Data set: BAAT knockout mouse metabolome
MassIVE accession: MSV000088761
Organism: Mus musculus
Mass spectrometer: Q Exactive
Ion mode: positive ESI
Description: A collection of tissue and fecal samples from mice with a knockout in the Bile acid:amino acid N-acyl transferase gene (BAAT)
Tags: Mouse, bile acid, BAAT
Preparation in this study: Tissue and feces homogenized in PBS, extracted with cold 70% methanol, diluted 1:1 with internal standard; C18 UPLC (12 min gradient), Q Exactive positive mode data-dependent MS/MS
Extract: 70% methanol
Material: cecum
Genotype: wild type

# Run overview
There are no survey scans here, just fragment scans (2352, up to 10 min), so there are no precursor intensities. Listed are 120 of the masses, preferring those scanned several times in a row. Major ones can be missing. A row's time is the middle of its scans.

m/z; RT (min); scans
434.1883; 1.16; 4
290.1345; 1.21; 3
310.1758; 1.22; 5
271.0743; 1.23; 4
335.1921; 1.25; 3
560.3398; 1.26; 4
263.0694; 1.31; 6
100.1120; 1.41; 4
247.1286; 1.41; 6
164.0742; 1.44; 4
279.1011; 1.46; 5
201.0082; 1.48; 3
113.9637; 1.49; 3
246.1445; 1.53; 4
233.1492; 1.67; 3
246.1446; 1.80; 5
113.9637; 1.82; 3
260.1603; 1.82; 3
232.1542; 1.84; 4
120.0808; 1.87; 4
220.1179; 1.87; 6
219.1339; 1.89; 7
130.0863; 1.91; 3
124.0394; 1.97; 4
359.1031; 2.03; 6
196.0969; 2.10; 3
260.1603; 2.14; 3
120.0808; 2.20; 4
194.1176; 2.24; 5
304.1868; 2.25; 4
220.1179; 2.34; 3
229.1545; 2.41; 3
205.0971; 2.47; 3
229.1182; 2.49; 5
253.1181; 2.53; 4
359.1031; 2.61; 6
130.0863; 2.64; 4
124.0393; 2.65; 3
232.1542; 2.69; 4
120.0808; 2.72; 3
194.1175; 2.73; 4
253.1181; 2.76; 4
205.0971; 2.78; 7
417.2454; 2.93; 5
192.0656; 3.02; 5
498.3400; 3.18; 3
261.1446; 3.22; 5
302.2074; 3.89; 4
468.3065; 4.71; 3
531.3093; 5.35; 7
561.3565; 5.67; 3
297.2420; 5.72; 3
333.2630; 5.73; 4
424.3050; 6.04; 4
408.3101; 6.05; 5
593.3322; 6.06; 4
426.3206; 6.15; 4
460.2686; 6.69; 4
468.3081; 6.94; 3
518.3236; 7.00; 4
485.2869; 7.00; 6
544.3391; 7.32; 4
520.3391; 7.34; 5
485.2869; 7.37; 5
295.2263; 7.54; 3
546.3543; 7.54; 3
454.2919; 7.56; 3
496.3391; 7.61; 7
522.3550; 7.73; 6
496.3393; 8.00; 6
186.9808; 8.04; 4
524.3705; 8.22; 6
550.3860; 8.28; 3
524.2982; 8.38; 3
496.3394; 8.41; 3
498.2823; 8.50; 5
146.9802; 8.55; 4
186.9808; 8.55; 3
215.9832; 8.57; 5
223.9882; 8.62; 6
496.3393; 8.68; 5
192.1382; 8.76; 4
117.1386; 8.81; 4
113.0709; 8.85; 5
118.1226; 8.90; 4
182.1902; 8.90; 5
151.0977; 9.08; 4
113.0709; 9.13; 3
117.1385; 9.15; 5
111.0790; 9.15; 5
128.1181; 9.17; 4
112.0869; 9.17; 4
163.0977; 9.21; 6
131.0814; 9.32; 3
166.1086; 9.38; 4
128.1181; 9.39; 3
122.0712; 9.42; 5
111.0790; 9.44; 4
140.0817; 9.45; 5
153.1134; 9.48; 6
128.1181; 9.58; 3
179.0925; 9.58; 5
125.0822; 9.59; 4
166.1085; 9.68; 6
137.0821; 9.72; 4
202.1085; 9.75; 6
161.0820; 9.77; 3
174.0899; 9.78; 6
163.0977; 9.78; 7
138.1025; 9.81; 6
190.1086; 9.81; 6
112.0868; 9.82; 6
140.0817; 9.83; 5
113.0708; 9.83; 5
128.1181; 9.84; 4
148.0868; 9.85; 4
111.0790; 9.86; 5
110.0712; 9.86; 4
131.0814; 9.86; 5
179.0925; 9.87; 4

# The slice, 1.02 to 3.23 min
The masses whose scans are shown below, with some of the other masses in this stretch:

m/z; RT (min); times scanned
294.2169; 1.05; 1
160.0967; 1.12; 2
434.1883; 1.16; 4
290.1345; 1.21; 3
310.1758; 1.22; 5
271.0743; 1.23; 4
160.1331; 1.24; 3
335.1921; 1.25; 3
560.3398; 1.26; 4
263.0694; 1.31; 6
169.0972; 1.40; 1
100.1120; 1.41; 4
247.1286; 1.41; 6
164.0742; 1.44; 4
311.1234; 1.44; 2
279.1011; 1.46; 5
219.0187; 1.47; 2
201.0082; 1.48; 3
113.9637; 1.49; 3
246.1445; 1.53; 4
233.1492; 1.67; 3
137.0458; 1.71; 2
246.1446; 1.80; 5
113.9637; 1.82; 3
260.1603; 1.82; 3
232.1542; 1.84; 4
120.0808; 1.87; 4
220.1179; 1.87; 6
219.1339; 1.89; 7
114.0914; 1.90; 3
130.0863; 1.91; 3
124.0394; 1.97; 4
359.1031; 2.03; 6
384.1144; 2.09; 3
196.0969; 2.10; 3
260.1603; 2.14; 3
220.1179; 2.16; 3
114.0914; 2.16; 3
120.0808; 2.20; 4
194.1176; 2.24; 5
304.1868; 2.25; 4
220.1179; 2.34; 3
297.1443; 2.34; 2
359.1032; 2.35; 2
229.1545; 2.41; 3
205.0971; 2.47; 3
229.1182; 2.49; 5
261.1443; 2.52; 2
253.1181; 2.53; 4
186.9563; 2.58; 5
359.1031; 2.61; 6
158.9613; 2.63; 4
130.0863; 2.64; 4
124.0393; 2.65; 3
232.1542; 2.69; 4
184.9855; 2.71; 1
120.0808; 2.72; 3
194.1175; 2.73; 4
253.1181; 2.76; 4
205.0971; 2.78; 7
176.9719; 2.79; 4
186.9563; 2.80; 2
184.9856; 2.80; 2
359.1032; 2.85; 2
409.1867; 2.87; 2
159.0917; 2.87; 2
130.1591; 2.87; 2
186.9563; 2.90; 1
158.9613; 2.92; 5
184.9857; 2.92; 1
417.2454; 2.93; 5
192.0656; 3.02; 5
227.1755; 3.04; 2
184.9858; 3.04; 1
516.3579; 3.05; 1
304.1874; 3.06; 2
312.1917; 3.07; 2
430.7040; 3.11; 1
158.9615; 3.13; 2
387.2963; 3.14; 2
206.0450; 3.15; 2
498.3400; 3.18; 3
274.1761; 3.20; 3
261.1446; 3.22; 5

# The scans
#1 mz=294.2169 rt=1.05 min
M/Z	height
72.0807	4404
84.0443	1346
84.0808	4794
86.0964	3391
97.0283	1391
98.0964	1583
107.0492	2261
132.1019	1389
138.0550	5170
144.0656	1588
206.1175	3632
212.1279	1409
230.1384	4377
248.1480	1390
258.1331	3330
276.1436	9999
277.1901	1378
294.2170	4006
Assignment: C16H28N3O2+; most likely C16H27N3O2 as [M+H]+. No structure assigned.
Ranked candidates for C16H27N3O2 [M+H]+: 0.17 NCCCCNCCCNC(=O)CCc1ccc(O)cc1 (in silico); 0.05 NCCCNCCCCNC(=O)CCc1ccc(O)cc1 (in silico); 0.78 something else
Peak assignments: m/z 294.2170 precursor; m/z 277.1901 C16H25N2O2+; m/z 206.1175 C12H16NO2+; m/z 138.0550 C7H8NO2+; m/z 132.1019 C6H14NO2+; m/z 107.0492 C7H7O+; m/z 98.0964 C6H12N+; m/z 97.0283 C5H5O2+; m/z 86.0964 C5H12N+; m/z 84.0808 C5H10N+; m/z 84.0443 C4H6NO+; m/z 72.0807 C4H10N+

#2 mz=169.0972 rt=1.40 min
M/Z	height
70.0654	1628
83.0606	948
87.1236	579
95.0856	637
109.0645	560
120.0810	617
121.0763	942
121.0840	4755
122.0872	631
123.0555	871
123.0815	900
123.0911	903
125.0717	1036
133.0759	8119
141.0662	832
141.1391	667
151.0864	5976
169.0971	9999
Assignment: C8H13N2O2+; most likely C8H12N2O2 as [M+H]+. No structure assigned.
Ranked candidates for C8H12N2O2 [M+H]+: 0.44 2-[5-(2-hydroxyethyl)pyrazin-2-yl]ethanol, OCCc1cnc(CCO)cn1; 0.04 2-[3-(2-hydroxyethyl)pyrazin-2-yl]ethanol, OCCc1nccnc1CCO; 0.52 something else
Peak assignments: m/z 169.0971 precursor; m/z 151.0864 C8H11N2O+; m/z 141.0662 C6H9N2O2+; m/z 133.0759 C8H9N2+; m/z 125.0717 C6H9N2O+; m/z 123.0911 C7H11N2+; m/z 123.0555 C6H7N2O+; m/z 121.0763 C7H9N2+; m/z 109.0645 C7H9O+; m/z 95.0856 C7H11+; m/z 83.0606 C4H7N2+; m/z 70.0654 C4H8N+

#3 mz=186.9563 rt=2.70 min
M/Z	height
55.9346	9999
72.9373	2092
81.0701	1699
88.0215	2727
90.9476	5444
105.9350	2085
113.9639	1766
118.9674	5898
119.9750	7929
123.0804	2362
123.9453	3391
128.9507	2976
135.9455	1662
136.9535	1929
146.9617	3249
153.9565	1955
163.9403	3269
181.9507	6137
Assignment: Likely inorganic or metal-containing ion.

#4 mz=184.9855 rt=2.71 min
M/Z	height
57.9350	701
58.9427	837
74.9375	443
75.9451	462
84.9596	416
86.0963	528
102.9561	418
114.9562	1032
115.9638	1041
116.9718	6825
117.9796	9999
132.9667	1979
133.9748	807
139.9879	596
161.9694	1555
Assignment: Likely inorganic or metal-containing ion.

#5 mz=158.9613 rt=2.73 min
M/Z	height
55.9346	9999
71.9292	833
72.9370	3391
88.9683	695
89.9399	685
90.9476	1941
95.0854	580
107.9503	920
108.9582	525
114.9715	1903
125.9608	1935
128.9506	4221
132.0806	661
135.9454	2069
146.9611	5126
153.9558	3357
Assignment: Likely salt cluster ion.

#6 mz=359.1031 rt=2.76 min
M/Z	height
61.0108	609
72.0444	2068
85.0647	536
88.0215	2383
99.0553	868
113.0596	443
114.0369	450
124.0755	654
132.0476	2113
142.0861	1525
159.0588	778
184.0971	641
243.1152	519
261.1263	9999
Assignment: [M+H]+ of C11H23N2O7PS, probably Phosphopantetheine, CC(C)(COP(=O)(O)O)C(O)C(=O)NCCC(=O)NCCS. Likely class: Organic phosphoric acids and derivatives.
Ranked candidates for C11H23N2O7PS [M+H]+: 0.80 Phosphopantetheine, CC(C)(COP(=O)(O)O)C(O)C(=O)NCCC(=O)NCCS; 0.20 something else
Peak assignments: m/z 261.1263 C11H21N2O3S+; m/z 184.0971 C9H14NO3+; m/z 159.0588 C6H11N2OS+; m/z 142.0861 C7H12NO2+; m/z 132.0476 C5H10NOS+; m/z 124.0755 C7H10NO+; m/z 114.0369 C5H8NS+; m/z 113.0596 C6H9O2+; m/z 99.0553 C4H7N2O+; m/z 88.0215 C3H6NS+; m/z 85.0647 C5H9O+; m/z 72.0444 C3H6NO+; m/z 61.0108 C2H5S+

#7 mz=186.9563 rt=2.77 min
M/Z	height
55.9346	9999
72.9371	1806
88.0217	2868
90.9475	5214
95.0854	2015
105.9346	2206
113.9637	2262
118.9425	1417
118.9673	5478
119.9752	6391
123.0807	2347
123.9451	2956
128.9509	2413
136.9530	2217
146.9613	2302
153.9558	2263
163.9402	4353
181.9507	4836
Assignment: Likely inorganic or metal-containing ion.

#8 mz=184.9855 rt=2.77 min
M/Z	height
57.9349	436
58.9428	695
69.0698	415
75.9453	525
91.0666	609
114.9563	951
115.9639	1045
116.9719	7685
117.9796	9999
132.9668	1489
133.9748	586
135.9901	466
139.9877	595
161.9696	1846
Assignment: Likely inorganic or metal-containing ion.

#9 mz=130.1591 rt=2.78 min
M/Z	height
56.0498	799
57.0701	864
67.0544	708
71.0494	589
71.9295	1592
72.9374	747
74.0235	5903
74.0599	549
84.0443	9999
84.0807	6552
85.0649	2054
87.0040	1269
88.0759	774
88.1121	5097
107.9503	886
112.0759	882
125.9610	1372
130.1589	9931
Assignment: Best ion formula, uncertain: C8H20N+.

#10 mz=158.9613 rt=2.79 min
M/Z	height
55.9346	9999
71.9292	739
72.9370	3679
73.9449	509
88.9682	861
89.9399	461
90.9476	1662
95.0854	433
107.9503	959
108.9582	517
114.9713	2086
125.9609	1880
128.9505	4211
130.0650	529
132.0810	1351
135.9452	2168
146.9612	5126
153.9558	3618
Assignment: Likely salt cluster ion.

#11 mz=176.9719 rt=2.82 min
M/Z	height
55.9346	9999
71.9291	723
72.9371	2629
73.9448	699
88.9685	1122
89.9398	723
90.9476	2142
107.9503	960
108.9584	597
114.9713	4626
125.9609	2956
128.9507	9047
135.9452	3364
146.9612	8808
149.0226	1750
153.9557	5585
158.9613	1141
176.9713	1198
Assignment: Likely inorganic or metal-containing ion.

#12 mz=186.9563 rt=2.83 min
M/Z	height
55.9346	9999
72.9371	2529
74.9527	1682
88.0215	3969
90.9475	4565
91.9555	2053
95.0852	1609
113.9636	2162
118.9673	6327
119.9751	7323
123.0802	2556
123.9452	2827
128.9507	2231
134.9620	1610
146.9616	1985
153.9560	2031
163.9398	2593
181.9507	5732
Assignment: Likely inorganic or metal-containing ion.

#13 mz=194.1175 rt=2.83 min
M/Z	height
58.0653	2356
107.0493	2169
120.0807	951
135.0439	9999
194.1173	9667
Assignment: [M]+ of C11H16NO2; best candidate, uncertain: (4-carboxyphenyl)methyl-trimethylazanium, C[N+](C)(C)Cc1ccc(C(=O)O)cc1.
Ranked candidates for C11H16NO2 [M]+: 0.57 (4-carboxyphenyl)methyl-trimethylazanium, C[N+](C)(C)Cc1ccc(C(=O)O)cc1; 0.06 (3-carboxyphenyl)methyl-trimethylazanium, C[N+](C)(C)Cc1cccc(C(=O)O)c1; 0.37 something else
Peak assignments: m/z 194.1173 precursor; m/z 135.0439 C8H7O2+; m/z 120.0807 C8H10N+; m/z 107.0493 C7H7O+; m/z 58.0653 C3H8N+

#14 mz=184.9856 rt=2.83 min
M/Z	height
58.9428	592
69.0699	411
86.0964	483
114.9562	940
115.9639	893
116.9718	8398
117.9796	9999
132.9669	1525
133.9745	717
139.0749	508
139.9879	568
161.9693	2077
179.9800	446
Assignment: Likely inorganic or metal-containing ion.

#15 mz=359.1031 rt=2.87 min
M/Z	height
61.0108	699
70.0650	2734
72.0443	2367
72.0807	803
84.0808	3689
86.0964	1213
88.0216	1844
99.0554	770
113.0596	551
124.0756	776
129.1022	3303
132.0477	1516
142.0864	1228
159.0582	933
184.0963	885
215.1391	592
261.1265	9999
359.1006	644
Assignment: [M+H]+ of C11H23N2O7PS; best candidate, uncertain: Phosphopantetheine, CC(C)(COP(=O)(O)O)C(O)C(=O)NCCC(=O)NCCS.
Ranked candidates for C11H23N2O7PS [M+H]+: 0.67 Phosphopantetheine, CC(C)(COP(=O)(O)O)C(O)C(=O)NCCC(=O)NCCS; 0.11 4'-Phosphopantetheine, CC(C)(COO[PH](=O)O)C(O)C(=O)NCCC(=O)NCCS; 0.04 CC(C)(CO)C(OP(=O)(O)O)C(=O)NCCC(=O)NCCS; 0.18 something else
Peak assignments: m/z 359.1006 precursor; m/z 261.1265 C11H21N2O3S+; m/z 215.1391 C10H19N2O3+; m/z 184.0963 C9H14NO3+; m/z 159.0582 C6H11N2OS+; m/z 142.0864 C7H12NO2+; m/z 132.0477 C5H10NOS+; m/z 129.1022 C6H13N2O+; m/z 124.0756 C7H10NO+; m/z 113.0596 C6H9O2+; m/z 99.0554 C4H7N2O+; m/z 88.0216 C3H6NS+; m/z 86.0964 C5H12N+; m/z 84.0808 C5H10N+; m/z 72.0807 C4H10N+; m/z 72.0443 C3H6NO+; m/z 70.0650 C4H8N+; m/z 61.0108 C2H5S+

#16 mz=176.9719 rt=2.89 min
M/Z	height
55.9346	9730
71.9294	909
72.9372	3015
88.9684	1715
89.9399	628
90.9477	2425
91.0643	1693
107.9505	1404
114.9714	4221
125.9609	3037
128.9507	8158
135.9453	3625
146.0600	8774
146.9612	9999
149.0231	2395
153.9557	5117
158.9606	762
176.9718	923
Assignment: Likely inorganic or metal-containing ion.

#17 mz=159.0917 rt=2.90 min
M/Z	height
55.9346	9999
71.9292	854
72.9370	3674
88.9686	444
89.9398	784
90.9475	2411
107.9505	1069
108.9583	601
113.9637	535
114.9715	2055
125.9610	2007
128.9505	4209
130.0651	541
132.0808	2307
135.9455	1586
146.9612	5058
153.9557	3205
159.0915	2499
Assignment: Best ion formula, uncertain: C10H11N2+. May be an in-source fragment. Much of the strong signal is not assigned to this ion.

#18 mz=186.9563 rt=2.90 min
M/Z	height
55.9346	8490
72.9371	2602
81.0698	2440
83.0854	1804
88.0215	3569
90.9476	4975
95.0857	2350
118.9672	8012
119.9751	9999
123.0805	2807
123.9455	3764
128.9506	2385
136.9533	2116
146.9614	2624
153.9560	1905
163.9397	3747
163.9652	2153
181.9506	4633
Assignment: Likely inorganic or metal-containing ion.

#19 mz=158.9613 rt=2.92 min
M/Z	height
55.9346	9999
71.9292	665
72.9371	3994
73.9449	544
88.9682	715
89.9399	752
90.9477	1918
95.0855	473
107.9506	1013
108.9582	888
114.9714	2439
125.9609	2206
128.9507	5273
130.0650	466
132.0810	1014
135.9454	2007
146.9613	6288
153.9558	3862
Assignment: Likely salt cluster ion.

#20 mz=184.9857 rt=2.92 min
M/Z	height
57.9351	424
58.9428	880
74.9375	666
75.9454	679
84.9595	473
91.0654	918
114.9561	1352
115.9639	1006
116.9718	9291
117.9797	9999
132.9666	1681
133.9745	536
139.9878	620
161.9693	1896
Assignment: Likely inorganic or metal-containing ion.

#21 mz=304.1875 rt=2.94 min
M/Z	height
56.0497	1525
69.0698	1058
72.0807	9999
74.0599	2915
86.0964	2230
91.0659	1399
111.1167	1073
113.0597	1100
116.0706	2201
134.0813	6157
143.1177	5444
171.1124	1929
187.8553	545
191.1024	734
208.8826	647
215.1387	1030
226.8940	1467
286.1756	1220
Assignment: Best ion formula, uncertain: C13H26N3O5+. This scan alone may not settle the call.
Peak assignments: m/z 286.1756 C13H24N3O4+; m/z 215.1387 C10H19N2O3+; m/z 191.1024 C7H15N2O4+; m/z 171.1124 C8H15N2O2+; m/z 143.1177 C7H15N2O+; m/z 134.0813 C5H12NO3+; m/z 116.0706 C5H10NO2+; m/z 113.0597 C6H9O2+; m/z 111.1167 C8H15+; m/z 86.0964 C5H12N+; m/z 74.0599 C3H8NO+; m/z 72.0807 C4H10N+; m/z 69.0698 C5H9+; m/z 56.0497 C3H6N+

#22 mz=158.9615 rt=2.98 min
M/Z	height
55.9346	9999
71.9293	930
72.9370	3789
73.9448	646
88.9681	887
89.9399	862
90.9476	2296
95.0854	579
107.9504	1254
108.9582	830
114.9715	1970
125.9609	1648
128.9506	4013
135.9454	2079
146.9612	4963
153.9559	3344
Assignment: Likely salt cluster ion.

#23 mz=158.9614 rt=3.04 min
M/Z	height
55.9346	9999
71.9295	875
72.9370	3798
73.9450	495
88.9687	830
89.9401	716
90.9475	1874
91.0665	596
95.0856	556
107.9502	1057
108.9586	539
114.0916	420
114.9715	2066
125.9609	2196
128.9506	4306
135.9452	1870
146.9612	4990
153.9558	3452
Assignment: Likely salt cluster ion.

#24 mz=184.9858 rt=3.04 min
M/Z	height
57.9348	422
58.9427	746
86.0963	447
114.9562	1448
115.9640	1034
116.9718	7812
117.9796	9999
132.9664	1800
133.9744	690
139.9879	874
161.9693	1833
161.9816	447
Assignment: Likely inorganic or metal-containing ion.

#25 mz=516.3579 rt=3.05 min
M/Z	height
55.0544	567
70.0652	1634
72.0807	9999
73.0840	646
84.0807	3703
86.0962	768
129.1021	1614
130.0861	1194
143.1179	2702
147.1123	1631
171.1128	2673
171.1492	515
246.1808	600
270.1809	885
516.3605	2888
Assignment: C24H47N6O6+; most likely C24H46N6O6 as [M+H]+. No structure assigned. The selected precursor is its M+1 isotope peak.

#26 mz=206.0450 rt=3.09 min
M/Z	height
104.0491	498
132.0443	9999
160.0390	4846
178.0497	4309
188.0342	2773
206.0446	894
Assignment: [M+H]+ of C10H7NO4; best candidate, uncertain: xanthurenic acid, O=C(O)c1cc(O)c2cccc(O)c2n1.
Ranked candidates for C10H7NO4 [M+H]+: 0.64 xanthurenic acid, O=C(O)c1cc(O)c2cccc(O)c2n1; 0.36 something else
Peak assignments: m/z 206.0446 precursor; m/z 188.0342 C10H6NO3+; m/z 178.0497 C9H8NO3+; m/z 160.0390 C9H6NO2+; m/z 132.0443 C8H6NO+; m/z 104.0491 C7H6N+

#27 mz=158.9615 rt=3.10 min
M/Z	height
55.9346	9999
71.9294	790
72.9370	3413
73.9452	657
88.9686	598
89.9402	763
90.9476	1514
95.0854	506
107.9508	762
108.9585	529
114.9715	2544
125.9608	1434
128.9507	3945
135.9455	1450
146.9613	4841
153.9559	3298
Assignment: Likely salt cluster ion.

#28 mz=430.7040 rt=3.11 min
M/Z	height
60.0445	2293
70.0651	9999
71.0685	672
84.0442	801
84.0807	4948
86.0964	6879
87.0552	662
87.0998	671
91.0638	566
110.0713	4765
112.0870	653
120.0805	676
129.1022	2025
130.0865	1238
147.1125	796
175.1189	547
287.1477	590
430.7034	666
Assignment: Fragments with one fitting formula: 147.1125 C6H15N2O2+, 130.0865 C6H12NO2+, 129.1022 C6H13N2O+, 120.0805 C8H10N+, 112.0870 C5H10N3+, 110.0713 C5H8N3+, 87.0552 C3H7N2O+, 86.0964 C5H12N+, 84.0807 C5H10N+, 84.0442 C4H6NO+, 70.0651 C4H8N+, 60.0445 C2H6NO+. Possible markers: 110.0713 (histidine immonium), 86.0964 (leucine or isoleucine immonium), 84.0807 (lysine or pipecolate immonium).

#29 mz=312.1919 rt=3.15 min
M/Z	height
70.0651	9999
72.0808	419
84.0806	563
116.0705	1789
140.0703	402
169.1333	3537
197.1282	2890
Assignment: [M+H]+ of C15H25N3O4; a weak lead is Pro-Val-Pro, CC(C)C(NC(=O)C1CCCN1)C(=O)N1CCCC1C(=O)O or something close to it.
Peak assignments: m/z 197.1282 C10H17N2O2+; m/z 169.1333 C9H17N2O+; m/z 140.0703 C7H10NO2+; m/z 116.0705 C5H10NO2+; m/z 84.0806 C5H10N+; m/z 72.0808 C4H10N+; m/z 70.0651 C4H8N+

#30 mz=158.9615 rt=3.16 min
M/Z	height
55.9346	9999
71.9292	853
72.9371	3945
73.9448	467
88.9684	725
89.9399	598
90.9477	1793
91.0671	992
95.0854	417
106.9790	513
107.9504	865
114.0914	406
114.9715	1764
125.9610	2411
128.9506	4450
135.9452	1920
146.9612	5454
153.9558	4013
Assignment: Likely salt cluster ion.

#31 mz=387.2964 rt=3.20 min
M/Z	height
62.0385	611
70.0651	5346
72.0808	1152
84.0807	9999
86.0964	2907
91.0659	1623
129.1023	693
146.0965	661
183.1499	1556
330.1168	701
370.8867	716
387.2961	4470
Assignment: C19H39N4O4+; most likely C19H38N4O4 as [M+H]+. No structure assigned. Likely class: Carboxylic acids and derivatives. This scan alone may not settle the call.
Peak assignments: m/z 387.2961 precursor; m/z 183.1499 C10H19N2O+; m/z 146.0965 C10H12N+; m/z 129.1023 C6H13N2O+; m/z 86.0964 C5H12N+; m/z 84.0807 C5H10N+; m/z 72.0808 C4H10N+; m/z 70.0651 C4H8N+

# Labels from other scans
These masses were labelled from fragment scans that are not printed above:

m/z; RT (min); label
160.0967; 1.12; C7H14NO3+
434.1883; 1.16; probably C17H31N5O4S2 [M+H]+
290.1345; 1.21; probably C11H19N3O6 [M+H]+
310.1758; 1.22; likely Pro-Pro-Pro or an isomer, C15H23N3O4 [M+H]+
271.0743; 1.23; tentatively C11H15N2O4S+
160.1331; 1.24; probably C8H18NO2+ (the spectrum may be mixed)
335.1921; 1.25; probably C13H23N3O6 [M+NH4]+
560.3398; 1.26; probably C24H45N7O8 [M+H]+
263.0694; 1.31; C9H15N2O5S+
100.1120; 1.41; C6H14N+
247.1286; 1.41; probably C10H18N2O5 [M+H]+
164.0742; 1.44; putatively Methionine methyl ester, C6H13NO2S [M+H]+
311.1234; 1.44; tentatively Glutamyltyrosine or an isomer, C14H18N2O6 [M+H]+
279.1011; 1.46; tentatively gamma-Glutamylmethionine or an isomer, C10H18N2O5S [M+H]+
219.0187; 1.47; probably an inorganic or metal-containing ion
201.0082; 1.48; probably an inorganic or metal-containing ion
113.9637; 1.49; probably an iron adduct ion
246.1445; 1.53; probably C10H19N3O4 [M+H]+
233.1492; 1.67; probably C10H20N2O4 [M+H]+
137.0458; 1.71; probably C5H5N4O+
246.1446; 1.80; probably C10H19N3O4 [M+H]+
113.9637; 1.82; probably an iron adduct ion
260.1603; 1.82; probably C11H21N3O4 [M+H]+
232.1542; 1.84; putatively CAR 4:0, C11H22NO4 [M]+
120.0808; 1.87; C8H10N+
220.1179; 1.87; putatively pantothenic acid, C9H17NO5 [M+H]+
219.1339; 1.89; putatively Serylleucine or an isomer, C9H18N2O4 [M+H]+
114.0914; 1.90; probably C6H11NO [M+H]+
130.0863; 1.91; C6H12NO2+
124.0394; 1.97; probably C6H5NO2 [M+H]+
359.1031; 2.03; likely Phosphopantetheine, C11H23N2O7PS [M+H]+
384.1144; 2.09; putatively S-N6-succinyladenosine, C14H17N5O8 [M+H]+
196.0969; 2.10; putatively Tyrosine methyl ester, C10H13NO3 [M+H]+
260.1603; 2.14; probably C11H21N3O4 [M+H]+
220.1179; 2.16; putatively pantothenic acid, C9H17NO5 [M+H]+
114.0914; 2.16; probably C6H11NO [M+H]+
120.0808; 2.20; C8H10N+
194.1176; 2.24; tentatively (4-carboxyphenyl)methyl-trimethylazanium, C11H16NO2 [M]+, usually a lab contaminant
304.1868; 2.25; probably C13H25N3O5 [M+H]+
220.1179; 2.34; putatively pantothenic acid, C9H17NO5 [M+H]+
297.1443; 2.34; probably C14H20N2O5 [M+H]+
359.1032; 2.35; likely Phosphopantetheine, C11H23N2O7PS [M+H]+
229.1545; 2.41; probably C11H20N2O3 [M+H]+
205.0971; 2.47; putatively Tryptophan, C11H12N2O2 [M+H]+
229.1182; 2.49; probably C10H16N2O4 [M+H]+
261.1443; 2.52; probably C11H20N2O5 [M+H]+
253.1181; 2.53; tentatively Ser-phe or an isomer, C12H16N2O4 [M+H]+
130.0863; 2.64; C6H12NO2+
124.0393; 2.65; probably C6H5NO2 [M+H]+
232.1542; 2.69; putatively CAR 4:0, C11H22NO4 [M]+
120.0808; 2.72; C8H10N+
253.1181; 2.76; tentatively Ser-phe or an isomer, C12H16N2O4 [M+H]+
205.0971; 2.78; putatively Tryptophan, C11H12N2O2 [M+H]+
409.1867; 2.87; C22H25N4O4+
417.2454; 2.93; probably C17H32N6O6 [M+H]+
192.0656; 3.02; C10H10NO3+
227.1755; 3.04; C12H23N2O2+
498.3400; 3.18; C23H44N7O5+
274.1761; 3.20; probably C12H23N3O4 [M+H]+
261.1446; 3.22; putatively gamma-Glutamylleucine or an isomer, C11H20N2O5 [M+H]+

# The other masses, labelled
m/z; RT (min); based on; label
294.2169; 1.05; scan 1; probably C16H27N3O2 [M+H]+
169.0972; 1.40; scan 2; probably C8H12N2O2 [M+H]+
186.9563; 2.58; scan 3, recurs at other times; probably an inorganic or metal-containing ion (perhaps background, or a peak's tail)
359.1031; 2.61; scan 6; likely Phosphopantetheine, C11H23N2O7PS [M+H]+
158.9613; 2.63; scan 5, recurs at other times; probably a salt cluster ion (perhaps background, or a peak's tail)
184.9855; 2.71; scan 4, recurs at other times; probably an inorganic or metal-containing ion (perhaps background, or a peak's tail)
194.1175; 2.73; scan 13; tentatively (4-carboxyphenyl)methyl-trimethylazanium, C11H16NO2 [M]+, usually a lab contaminant
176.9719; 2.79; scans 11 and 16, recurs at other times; probably an inorganic or metal-containing ion (perhaps background, or a peak's tail)
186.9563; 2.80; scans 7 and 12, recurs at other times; probably an inorganic or metal-containing ion (perhaps background, or a peak's tail)
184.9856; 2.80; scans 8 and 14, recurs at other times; probably an inorganic or metal-containing ion (perhaps background, or a peak's tail)
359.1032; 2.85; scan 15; tentatively Phosphopantetheine, C11H23N2O7PS [M+H]+
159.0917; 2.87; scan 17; tentatively C10H11N2+ (the spectrum may be mixed)
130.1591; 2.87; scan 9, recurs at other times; tentatively C8H20N+ (perhaps background, or a peak's tail)
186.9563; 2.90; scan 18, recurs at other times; probably an inorganic or metal-containing ion (perhaps background, or a peak's tail)
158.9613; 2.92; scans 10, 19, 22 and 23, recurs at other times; probably a salt cluster ion (perhaps background, or a peak's tail)
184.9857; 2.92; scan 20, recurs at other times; probably an inorganic or metal-containing ion (perhaps background, or a peak's tail)
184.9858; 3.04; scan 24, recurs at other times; probably an inorganic or metal-containing ion (perhaps background, or a peak's tail)
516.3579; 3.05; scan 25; perhaps an isotope peak of C24H47N6O6+
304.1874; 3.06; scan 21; tentatively C13H26N3O5+
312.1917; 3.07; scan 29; tentatively Pro-Val-Pro or an isomer, C15H25N3O4 [M+H]+
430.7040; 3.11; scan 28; unknown
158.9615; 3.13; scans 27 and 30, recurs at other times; probably a salt cluster ion (perhaps background, or a peak's tail)
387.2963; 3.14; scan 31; probably C19H38N4O4 [M+H]+
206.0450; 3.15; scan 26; tentatively xanthurenic acid, C10H7NO4 [M+H]+